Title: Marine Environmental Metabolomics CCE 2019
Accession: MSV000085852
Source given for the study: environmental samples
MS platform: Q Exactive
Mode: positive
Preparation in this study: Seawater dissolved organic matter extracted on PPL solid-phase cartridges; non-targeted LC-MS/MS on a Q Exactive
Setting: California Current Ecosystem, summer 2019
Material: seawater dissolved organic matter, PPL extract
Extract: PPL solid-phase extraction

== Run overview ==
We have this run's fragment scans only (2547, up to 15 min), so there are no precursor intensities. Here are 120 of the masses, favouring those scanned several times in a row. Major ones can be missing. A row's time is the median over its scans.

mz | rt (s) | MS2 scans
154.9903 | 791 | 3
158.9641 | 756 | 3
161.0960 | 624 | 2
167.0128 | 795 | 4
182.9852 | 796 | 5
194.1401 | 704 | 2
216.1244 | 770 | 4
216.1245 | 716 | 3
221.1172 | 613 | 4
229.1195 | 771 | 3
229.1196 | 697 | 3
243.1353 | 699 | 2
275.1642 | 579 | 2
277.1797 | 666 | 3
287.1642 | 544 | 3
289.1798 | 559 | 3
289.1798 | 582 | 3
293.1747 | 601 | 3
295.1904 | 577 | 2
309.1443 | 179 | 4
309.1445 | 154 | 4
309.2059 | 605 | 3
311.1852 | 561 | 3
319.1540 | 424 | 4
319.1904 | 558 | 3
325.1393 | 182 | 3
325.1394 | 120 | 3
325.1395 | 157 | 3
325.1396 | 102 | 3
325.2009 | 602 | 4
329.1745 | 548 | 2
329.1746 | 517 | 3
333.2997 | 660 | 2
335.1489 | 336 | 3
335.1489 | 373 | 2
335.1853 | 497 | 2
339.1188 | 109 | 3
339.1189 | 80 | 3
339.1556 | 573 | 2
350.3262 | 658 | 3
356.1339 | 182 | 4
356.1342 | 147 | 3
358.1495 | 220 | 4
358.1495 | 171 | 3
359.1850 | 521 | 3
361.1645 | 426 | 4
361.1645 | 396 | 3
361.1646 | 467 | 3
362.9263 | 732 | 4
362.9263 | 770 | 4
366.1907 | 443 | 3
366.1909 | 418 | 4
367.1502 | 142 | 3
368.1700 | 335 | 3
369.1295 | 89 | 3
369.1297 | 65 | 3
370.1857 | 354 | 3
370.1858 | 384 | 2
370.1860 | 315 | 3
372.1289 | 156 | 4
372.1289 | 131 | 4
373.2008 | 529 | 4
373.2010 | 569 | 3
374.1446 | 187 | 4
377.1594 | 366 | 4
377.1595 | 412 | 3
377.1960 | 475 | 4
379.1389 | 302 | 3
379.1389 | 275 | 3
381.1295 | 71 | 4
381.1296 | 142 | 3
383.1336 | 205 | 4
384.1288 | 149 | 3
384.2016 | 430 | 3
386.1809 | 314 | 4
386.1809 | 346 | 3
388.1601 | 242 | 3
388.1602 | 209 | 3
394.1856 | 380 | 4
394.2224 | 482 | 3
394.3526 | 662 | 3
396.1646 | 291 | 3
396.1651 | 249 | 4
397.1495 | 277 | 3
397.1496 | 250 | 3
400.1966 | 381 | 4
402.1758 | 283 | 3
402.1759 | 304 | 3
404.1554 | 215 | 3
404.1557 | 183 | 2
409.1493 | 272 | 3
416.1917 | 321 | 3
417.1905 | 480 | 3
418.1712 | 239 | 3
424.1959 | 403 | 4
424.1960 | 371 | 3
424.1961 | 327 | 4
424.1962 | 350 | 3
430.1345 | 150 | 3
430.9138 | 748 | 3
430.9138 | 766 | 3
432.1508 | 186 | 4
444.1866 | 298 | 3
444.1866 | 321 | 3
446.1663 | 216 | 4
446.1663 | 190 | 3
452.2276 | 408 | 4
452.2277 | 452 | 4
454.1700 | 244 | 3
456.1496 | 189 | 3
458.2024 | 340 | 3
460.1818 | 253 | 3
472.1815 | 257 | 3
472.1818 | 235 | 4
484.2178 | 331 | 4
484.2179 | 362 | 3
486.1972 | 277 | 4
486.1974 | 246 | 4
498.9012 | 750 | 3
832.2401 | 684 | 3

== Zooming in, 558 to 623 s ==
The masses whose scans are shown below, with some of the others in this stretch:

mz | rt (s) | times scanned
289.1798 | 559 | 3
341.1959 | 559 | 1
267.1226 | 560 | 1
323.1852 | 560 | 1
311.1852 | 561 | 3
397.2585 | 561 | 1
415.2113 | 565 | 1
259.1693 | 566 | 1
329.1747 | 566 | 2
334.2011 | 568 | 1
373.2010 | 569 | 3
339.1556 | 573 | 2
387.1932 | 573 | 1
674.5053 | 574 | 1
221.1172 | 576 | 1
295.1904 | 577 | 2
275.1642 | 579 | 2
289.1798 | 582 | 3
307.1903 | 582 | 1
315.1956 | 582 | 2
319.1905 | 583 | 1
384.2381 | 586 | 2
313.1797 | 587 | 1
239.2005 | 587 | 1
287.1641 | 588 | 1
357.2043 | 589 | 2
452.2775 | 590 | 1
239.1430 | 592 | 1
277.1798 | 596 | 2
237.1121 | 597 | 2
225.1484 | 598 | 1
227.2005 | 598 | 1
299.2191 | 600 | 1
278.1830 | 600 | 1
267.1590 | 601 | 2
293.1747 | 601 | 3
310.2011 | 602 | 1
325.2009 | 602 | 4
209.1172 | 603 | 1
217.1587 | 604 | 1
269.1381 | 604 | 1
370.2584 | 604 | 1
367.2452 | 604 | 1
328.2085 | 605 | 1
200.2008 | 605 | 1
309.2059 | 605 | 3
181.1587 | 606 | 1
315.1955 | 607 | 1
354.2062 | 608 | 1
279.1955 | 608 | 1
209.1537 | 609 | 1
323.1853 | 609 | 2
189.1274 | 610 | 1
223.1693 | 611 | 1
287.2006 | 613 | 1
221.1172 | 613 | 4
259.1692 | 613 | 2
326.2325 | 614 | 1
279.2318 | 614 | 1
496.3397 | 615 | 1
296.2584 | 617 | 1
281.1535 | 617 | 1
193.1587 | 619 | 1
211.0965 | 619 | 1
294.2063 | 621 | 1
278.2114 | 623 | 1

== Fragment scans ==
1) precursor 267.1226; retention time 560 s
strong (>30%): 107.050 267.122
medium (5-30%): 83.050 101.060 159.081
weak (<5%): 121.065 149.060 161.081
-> The ion is C14H19O5+.
Peaks: 83.050: C5H7O+ | 101.060: C5H9O2+ | 107.050: C7H7O+ | 159.081: C11H11O+ | 267.122: C14H19O5+ (precursor)

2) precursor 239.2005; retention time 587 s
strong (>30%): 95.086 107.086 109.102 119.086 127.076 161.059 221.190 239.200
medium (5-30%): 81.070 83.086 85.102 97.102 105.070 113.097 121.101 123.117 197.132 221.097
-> The ion is C15H27O2+.
Peaks: 81.070: C6H9+ | 83.086: C6H11+ | 85.102: C6H13+ | 95.086: C7H11+ | 97.102: C7H13+ | 105.070: C8H9+ | 107.086: C8H11+ | 109.102: C8H13+ | 113.097: C7H13O+ | 119.086: C9H11+ | 121.101: C9H13+ | 123.117: C9H15+ | 127.076: C7H11O2+ | 239.200: C15H27O2+ (precursor)

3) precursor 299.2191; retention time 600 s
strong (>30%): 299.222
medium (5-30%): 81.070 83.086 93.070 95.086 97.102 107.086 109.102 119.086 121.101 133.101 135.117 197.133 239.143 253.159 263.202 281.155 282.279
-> C15H32NaO4+; most likely C15H32O4 as [M+Na]+. No structure assigned. This ion alone may not settle the call.
Peaks: 81.070: C6H9+ | 83.086: C6H11+ | 93.070: C7H9+ | 95.086: C7H11+ | 97.102: C7H13+ | 107.086: C8H11+ | 109.102: C8H13+ | 119.086: C9H11+ | 121.101: C9H13+ | 133.101: C10H13+ | 135.117: C10H15+ | 299.222: C15H32NaO4+ (precursor)

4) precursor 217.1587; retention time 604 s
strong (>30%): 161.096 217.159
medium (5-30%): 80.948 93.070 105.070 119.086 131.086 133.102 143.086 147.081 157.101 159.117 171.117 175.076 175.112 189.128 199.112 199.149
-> The ion is C15H21O+.
Peaks: 93.070: C7H9+ | 105.070: C8H9+ | 119.086: C9H11+ | 131.086: C10H11+ | 133.102: C10H13+ | 143.086: C11H11+ | 147.081: C10H11O+ | 159.117: C12H15+ | 161.096: C11H13O+ | 171.117: C13H15+ | 175.112: C12H15O+ | 189.128: C13H17O+ | 199.149: C15H19+ | 217.159: C15H21O+ (precursor)

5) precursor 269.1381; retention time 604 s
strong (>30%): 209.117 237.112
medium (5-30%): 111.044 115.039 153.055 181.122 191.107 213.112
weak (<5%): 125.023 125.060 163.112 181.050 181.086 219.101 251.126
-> C14H21O5+; most likely C14H20O5 as [M+H]+. No structure assigned.
Chance of each structure for C14H20O5 [M+H]+: 0.18 methyl 5-(4,4-dimethyl-2,6-dioxocyclohexyl)-5-oxopentanoate, COC(=O)CCCC(=O)C1C(=O)CC(C)(C)CC1=O | 0.12 COC(=O)CC1CCOC(=O)C12CC(C)(C)CC2=O | 0.04 COC(=O)CCC(O)=C1C(=O)CC(C)(C)C(C)C1=O (in silico) | 0.66 none of these
Peaks: 111.044: C6H7O2+ | 115.039: C5H7O3+ | 153.055: C8H9O3+ | 181.050: C9H9O4+ | 181.122: C11H17O2+ | 191.107: C12H15O2+ | 209.117: C12H17O3+ | 213.112: C11H17O4+ | 237.112: C13H17O4+

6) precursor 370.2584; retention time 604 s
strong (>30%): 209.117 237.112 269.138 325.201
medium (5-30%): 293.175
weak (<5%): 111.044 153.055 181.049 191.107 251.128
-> Tentative composition C20H36NO5+.

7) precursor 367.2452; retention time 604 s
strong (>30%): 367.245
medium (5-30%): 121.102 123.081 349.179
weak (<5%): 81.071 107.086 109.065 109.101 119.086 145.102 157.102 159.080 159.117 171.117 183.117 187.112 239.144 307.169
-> Tentative composition C19H36NaO5+. This ion alone may not settle the call.
Peaks: 81.071: C6H9+ | 107.086: C8H11+ | 109.065: C7H9O+ | 109.101: C8H13+ | 119.086: C9H11+ | 121.102: C9H13+ | 123.081: C8H11O+ | 145.102: C11H13+ | 159.080: C11H11O+ | 159.117: C12H15+ | 171.117: C13H15+ | 183.117: C14H15+ | 187.112: C13H15O+ | 367.245: C19H36NaO5+ (precursor)

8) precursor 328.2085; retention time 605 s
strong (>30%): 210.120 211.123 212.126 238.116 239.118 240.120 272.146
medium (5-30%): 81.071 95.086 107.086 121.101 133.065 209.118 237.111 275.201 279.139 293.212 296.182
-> Precursor loses C4H8 to 272.146. Low-mass fragments fit 121.101 C9H13+, 107.086 C8H11+, 95.086 C7H11+.

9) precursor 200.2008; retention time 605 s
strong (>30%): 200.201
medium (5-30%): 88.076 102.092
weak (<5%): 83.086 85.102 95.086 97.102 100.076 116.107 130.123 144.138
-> [M+H]+ of C12H25NO; probably Dodecanamide, CCCCCCCCCCCC(N)=O or a near isomer. Class: Fatty Acyls.
Peaks: 83.086: C6H11+ | 88.076: C4H10NO+ | 100.076: C5H10NO+ | 102.092: C5H12NO+ | 116.107: C6H14NO+ | 130.123: C7H16NO+ | 200.201: C12H26NO+ (precursor)

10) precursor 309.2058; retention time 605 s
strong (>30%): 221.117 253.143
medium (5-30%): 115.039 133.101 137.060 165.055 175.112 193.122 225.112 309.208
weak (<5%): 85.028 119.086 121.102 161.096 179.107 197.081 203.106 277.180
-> C18H29O4+; most likely C18H28O4 as [M+H]+. No structure assigned.
Peaks: 85.028: C4H5O2+ | 115.039: C5H7O3+ | 121.102: C9H13+ | 133.101: C10H13+ | 137.060: C8H9O2+ | 165.055: C9H9O3+ | 175.112: C12H15O+ | 179.107: C11H15O2+ | 193.122: C12H17O2+ | 221.117: C13H17O3+ | 225.112: C12H17O4+ | 253.143: C14H21O4+ | 309.208: C18H29O4+ (precursor)

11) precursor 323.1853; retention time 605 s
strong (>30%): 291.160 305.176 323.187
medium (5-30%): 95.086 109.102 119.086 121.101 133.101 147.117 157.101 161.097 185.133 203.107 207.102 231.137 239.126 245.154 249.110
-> C18H27O5+; most likely C18H26O5 as [M+H]+. No structure assigned.
Peaks: 95.086: C7H11+ | 109.102: C8H13+ | 119.086: C9H11+ | 121.101: C9H13+ | 133.101: C10H13+ | 147.117: C11H15+ | 161.097: C11H13O+ | 185.133: C14H17+ | 203.107: C13H15O2+ | 207.102: C12H15O3+ | 245.154: C16H21O2+ | 291.160: C17H23O4+ | 305.176: C18H25O4+ | 323.187: C18H27O5+ (precursor)

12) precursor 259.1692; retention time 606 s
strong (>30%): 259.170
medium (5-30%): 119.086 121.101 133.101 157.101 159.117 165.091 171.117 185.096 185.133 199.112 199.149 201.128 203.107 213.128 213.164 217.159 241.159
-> The ion is C17H23O2+.
Peaks: 119.086: C9H11+ | 121.101: C9H13+ | 133.101: C10H13+ | 159.117: C12H15+ | 165.091: C10H13O2+ | 171.117: C13H15+ | 185.096: C13H13O+ | 185.133: C14H17+ | 199.112: C14H15O+ | 199.149: C15H19+ | 201.128: C14H17O+ | 203.107: C13H15O2+ | 213.128: C15H17O+ | 213.164: C16H21+ | 217.159: C15H21O+ | 241.159: C17H21O+ | 259.170: C17H23O2+ (precursor)

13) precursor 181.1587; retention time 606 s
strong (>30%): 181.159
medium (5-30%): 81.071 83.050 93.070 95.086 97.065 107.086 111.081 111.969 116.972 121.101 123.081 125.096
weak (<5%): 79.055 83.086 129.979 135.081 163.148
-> C12H21O+; most likely C12H20O as [M+H]+. No structure assigned.
Peaks: 79.055: C6H7+ | 81.071: C6H9+ | 83.050: C5H7O+ | 83.086: C6H11+ | 93.070: C7H9+ | 95.086: C7H11+ | 97.065: C6H9O+ | 107.086: C8H11+ | 111.081: C7H11O+ | 121.101: C9H13+ | 123.081: C8H11O+ | 125.096: C8H13O+ | 163.148: C12H19+ | 181.159: C12H21O+ (precursor)

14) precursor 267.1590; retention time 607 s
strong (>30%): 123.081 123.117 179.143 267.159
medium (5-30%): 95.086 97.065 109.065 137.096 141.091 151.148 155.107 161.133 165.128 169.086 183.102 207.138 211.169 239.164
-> The ion is C15H23O4+.
Peaks: 95.086: C7H11+ | 97.065: C6H9O+ | 109.065: C7H9O+ | 123.081: C8H11O+ | 123.117: C9H15+ | 137.096: C9H13O+ | 141.091: C8H13O2+ | 151.148: C11H19+ | 155.107: C9H15O2+ | 161.133: C12H17+ | 165.128: C11H17O+ | 169.086: C9H13O3+ | 179.143: C12H19O+ | 183.102: C10H15O3+ | 207.138: C13H19O2+ | 211.169: C13H23O2+ | 239.164: C14H23O3+ | 267.159: C15H23O4+ (precursor)

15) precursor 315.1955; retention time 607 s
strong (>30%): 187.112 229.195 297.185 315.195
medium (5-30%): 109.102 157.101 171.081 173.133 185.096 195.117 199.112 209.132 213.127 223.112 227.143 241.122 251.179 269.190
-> Tentatively CC(C)c1ccc2c(c1)C(=O)CC1C(C)(C(=O)O)CCCC21C or a related isomer (C20H26O3, [M+H]+). Class: Prenol lipids.
Chance of each structure for C20H26O3 [M+H]+: 0.15 CC(C)c1ccc2c(c1)C(=O)CC1C(C)(C(=O)O)CCCC21C | 0.85 none of these
Peaks: 109.102: C8H13+ | 171.081: C12H11O+ | 173.133: C13H17+ | 185.096: C13H13O+ | 187.112: C13H15O+ | 195.117: C15H15+ | 199.112: C14H15O+ | 213.127: C15H17O+ | 229.195: C17H25+ | 241.122: C16H17O2+ | 269.190: C19H25O+ | 315.195: C20H27O3+ (precursor)

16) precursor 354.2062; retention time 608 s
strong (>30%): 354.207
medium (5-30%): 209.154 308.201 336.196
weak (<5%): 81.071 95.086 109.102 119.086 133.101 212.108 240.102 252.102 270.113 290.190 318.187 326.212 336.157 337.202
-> The ion is C22H28NO3+.
Peaks: 81.071: C6H9+ | 95.086: C7H11+ | 109.102: C8H13+ | 119.086: C9H11+ | 133.101: C10H13+ | 209.154: C13H21O2+ | 212.108: C14H14NO+ | 240.102: C15H14NO2+ | 252.102: C16H14NO2+ | 270.113: C16H16NO3+ | 290.190: C21H24N+ | 318.187: C22H24NO+ | 326.212: C21H28NO2+ | 336.196: C22H26NO2+ | 354.207: C22H28NO3+ (precursor)

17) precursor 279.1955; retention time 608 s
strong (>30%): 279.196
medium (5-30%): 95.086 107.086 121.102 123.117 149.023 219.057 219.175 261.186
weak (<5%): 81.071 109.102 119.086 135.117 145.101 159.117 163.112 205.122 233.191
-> The ion is C17H27O3+.
Peaks: 81.071: C6H9+ | 95.086: C7H11+ | 107.086: C8H11+ | 109.102: C8H13+ | 119.086: C9H11+ | 121.102: C9H13+ | 123.117: C9H15+ | 135.117: C10H15+ | 145.101: C11H13+ | 159.117: C12H15+ | 163.112: C11H15O+ | 205.122: C13H17O2+ | 219.175: C15H23O+ | 233.191: C16H25O+ | 261.186: C17H25O2+ | 279.196: C17H27O3+ (precursor)

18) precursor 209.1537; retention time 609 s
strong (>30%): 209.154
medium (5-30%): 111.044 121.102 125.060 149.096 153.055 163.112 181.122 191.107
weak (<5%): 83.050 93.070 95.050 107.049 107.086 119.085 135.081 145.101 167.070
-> The ion is C13H21O2+.
Peaks: 83.050: C5H7O+ | 93.070: C7H9+ | 95.050: C6H7O+ | 107.049: C7H7O+ | 107.086: C8H11+ | 111.044: C6H7O2+ | 119.085: C9H11+ | 121.102: C9H13+ | 125.060: C7H9O2+ | 135.081: C9H11O+ | 145.101: C11H13+ | 149.096: C10H13O+ | 163.112: C11H15O+ | 181.122: C11H17O2+ | 209.154: C13H21O2+ (precursor)

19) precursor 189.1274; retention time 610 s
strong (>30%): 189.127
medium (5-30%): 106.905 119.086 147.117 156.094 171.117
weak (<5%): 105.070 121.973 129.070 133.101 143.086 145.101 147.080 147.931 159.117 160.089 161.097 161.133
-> C13H17O+; most likely C13H16O as [M+H]+. No structure assigned.
Peaks: 105.070: C8H9+ | 119.086: C9H11+ | 129.070: C10H9+ | 133.101: C10H13+ | 143.086: C11H11+ | 145.101: C11H13+ | 147.080: C10H11O+ | 147.117: C11H15+ | 156.094: C12H12+• | 159.117: C12H15+ | 161.097: C11H13O+ | 161.133: C12H17+ | 171.117: C13H15+ | 189.127: C13H17O+ (precursor)

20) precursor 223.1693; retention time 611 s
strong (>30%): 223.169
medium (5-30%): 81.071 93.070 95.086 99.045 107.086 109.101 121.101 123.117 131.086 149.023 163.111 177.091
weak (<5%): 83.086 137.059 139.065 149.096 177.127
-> The ion is C14H23O2+.
Chance of each structure for C14H22O2 [M+H]+: 0.09 Rishitin, C=C(C)C1CCC2=C(C1)C(C)C(O)C(O)C2 | 0.05 C=C(C)C1CCC2(C)CCC(=O)CC2(O)C1 | 0.05 C=C1CCCC(C)(C)C1C(=O)C(C)C(C)=O | 0.81 none of these
Peaks: 81.071: C6H9+ | 83.086: C6H11+ | 93.070: C7H9+ | 95.086: C7H11+ | 99.045: C5H7O2+ | 107.086: C8H11+ | 109.101: C8H13+ | 121.101: C9H13+ | 123.117: C9H15+ | 137.059: C8H9O2+ | 149.096: C10H13O+ | 177.127: C12H17O+ | 223.169: C14H23O2+ (precursor)

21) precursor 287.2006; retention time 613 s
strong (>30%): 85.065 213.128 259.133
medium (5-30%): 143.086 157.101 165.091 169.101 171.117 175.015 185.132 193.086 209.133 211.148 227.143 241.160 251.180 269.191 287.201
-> The ion is C19H27O2+.
Peaks: 85.065: C5H9O+ | 143.086: C11H11+ | 165.091: C10H13O2+ | 169.101: C13H13+ | 171.117: C13H15+ | 185.132: C14H17+ | 209.133: C16H17+ | 211.148: C16H19+ | 213.128: C15H17O+ | 227.143: C16H19O+ | 241.160: C17H21O+ | 251.180: C19H23+ | 269.191: C19H25O+ | 287.201: C19H27O2+ (precursor)

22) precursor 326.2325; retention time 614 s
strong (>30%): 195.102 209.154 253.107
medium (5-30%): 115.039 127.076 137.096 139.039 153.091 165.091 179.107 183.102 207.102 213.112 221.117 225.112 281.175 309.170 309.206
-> The ion is C18H32NO4+.
Peaks: 115.039: C5H7O3+ | 127.076: C7H11O2+ | 137.096: C9H13O+ | 139.039: C7H7O3+ | 153.091: C9H13O2+ | 165.091: C10H13O2+ | 179.107: C11H15O2+ | 183.102: C10H15O3+ | 195.102: C11H15O3+ | 209.154: C13H21O2+ | 213.112: C11H17O4+ | 225.112: C12H17O4+ | 281.175: C16H25O4+

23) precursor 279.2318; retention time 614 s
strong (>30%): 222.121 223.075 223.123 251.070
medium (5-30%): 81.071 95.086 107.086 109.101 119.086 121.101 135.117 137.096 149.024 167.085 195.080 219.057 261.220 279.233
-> The ion is C18H31O2+. This scan alone may not settle the call. Much of the strong signal is not assigned to this ion.

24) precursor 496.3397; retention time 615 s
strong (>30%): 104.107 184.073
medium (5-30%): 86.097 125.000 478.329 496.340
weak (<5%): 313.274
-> [M+H]+ of LPC 16:0, C24H50NO7P (rule-based lipid annotation).
Peaks: 86.097: C5H12N+ | 104.107: C5H14NO+ | 125.000: C2H6O4P+ | 184.073: C5H15NO4P+ | 496.340: C24H51NO7P+ (precursor)

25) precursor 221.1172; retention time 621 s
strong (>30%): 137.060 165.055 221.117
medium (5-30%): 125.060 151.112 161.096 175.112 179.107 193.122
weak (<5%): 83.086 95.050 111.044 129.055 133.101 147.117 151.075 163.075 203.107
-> The ion is C13H17O3+.
Peaks: 83.086: C6H11+ | 95.050: C6H7O+ | 111.044: C6H7O2+ | 125.060: C7H9O2+ | 133.101: C10H13+ | 137.060: C8H9O2+ | 147.117: C11H15+ | 151.075: C9H11O2+ | 151.112: C10H15O+ | 161.096: C11H13O+ | 165.055: C9H9O3+ | 175.112: C12H15O+ | 179.107: C11H15O2+ | 193.122: C12H17O2+ | 203.107: C13H15O2+ | 221.117: C13H17O3+ (precursor)

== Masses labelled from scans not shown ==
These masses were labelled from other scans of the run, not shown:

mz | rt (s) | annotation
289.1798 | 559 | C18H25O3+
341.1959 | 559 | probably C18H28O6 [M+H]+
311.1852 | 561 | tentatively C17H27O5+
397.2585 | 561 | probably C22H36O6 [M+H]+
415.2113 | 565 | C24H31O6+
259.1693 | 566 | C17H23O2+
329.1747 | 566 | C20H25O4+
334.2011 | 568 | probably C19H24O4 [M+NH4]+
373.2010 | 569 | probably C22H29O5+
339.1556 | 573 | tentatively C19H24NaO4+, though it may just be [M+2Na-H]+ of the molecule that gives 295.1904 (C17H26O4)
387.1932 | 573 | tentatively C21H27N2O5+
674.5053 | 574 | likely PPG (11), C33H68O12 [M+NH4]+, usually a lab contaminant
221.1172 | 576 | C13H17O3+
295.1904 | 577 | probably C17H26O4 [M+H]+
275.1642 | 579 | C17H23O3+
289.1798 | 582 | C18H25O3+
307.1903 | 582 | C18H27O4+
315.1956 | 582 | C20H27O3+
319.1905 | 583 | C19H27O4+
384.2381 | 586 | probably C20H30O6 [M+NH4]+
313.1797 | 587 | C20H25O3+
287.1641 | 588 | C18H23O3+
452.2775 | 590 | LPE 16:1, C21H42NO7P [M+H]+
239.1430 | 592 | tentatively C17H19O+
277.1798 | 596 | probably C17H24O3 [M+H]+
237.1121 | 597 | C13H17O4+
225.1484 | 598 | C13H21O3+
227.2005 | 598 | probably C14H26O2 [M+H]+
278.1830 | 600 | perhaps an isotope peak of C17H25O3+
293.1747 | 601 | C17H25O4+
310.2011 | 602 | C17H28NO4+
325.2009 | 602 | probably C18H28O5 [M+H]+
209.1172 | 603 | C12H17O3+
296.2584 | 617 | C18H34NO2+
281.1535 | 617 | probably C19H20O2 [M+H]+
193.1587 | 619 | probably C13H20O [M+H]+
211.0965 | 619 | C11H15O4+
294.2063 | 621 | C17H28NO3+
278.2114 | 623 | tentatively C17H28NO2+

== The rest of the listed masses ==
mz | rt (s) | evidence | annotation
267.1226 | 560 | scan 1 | C14H19O5+
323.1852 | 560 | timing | probably [M+H-H2O]+ of the molecule that gives 341.1959 (C18H28O6)
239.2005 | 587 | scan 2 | C15H27O2+
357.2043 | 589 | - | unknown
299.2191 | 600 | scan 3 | probably C15H32O4 [M+Na]+
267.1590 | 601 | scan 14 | C15H23O4+
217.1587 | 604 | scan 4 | C15H21O+
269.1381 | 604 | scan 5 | probably C14H20O5 [M+H]+
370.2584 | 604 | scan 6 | tentatively C20H36NO5+
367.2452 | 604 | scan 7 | tentatively C19H36NaO5+
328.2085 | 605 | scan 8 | unknown
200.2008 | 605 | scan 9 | likely Dodecanamide or an isomer, C12H25NO [M+H]+, usually a lab contaminant
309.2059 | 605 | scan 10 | probably C18H28O4 [M+H]+
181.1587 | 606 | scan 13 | probably C12H20O [M+H]+
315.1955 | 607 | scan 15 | tentatively CC(C)c1ccc2c(c1)C(=O)CC1C(C)(C(=O)O)CCCC21C or an isomer, C20H26O3 [M+H]+
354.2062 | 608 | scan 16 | C22H28NO3+
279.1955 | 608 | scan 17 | C17H27O3+
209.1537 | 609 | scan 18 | C13H21O2+
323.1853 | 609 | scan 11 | probably C18H26O5 [M+H]+
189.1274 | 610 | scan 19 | probably C13H16O [M+H]+
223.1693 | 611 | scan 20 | C14H23O2+
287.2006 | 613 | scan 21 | C19H27O2+
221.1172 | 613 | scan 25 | C13H17O3+
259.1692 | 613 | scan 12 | C17H23O2+
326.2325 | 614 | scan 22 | C18H32NO4+
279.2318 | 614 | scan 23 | probably C18H31O2+ (the spectrum may be mixed)
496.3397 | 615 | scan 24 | LPC 16:0, C24H50NO7P [M+H]+

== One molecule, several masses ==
- At 559 s, 2 masses probably come from one molecule, C18H28O6: 341.1959 [M+H]+ and 323.1852 [M+H-H2O]+.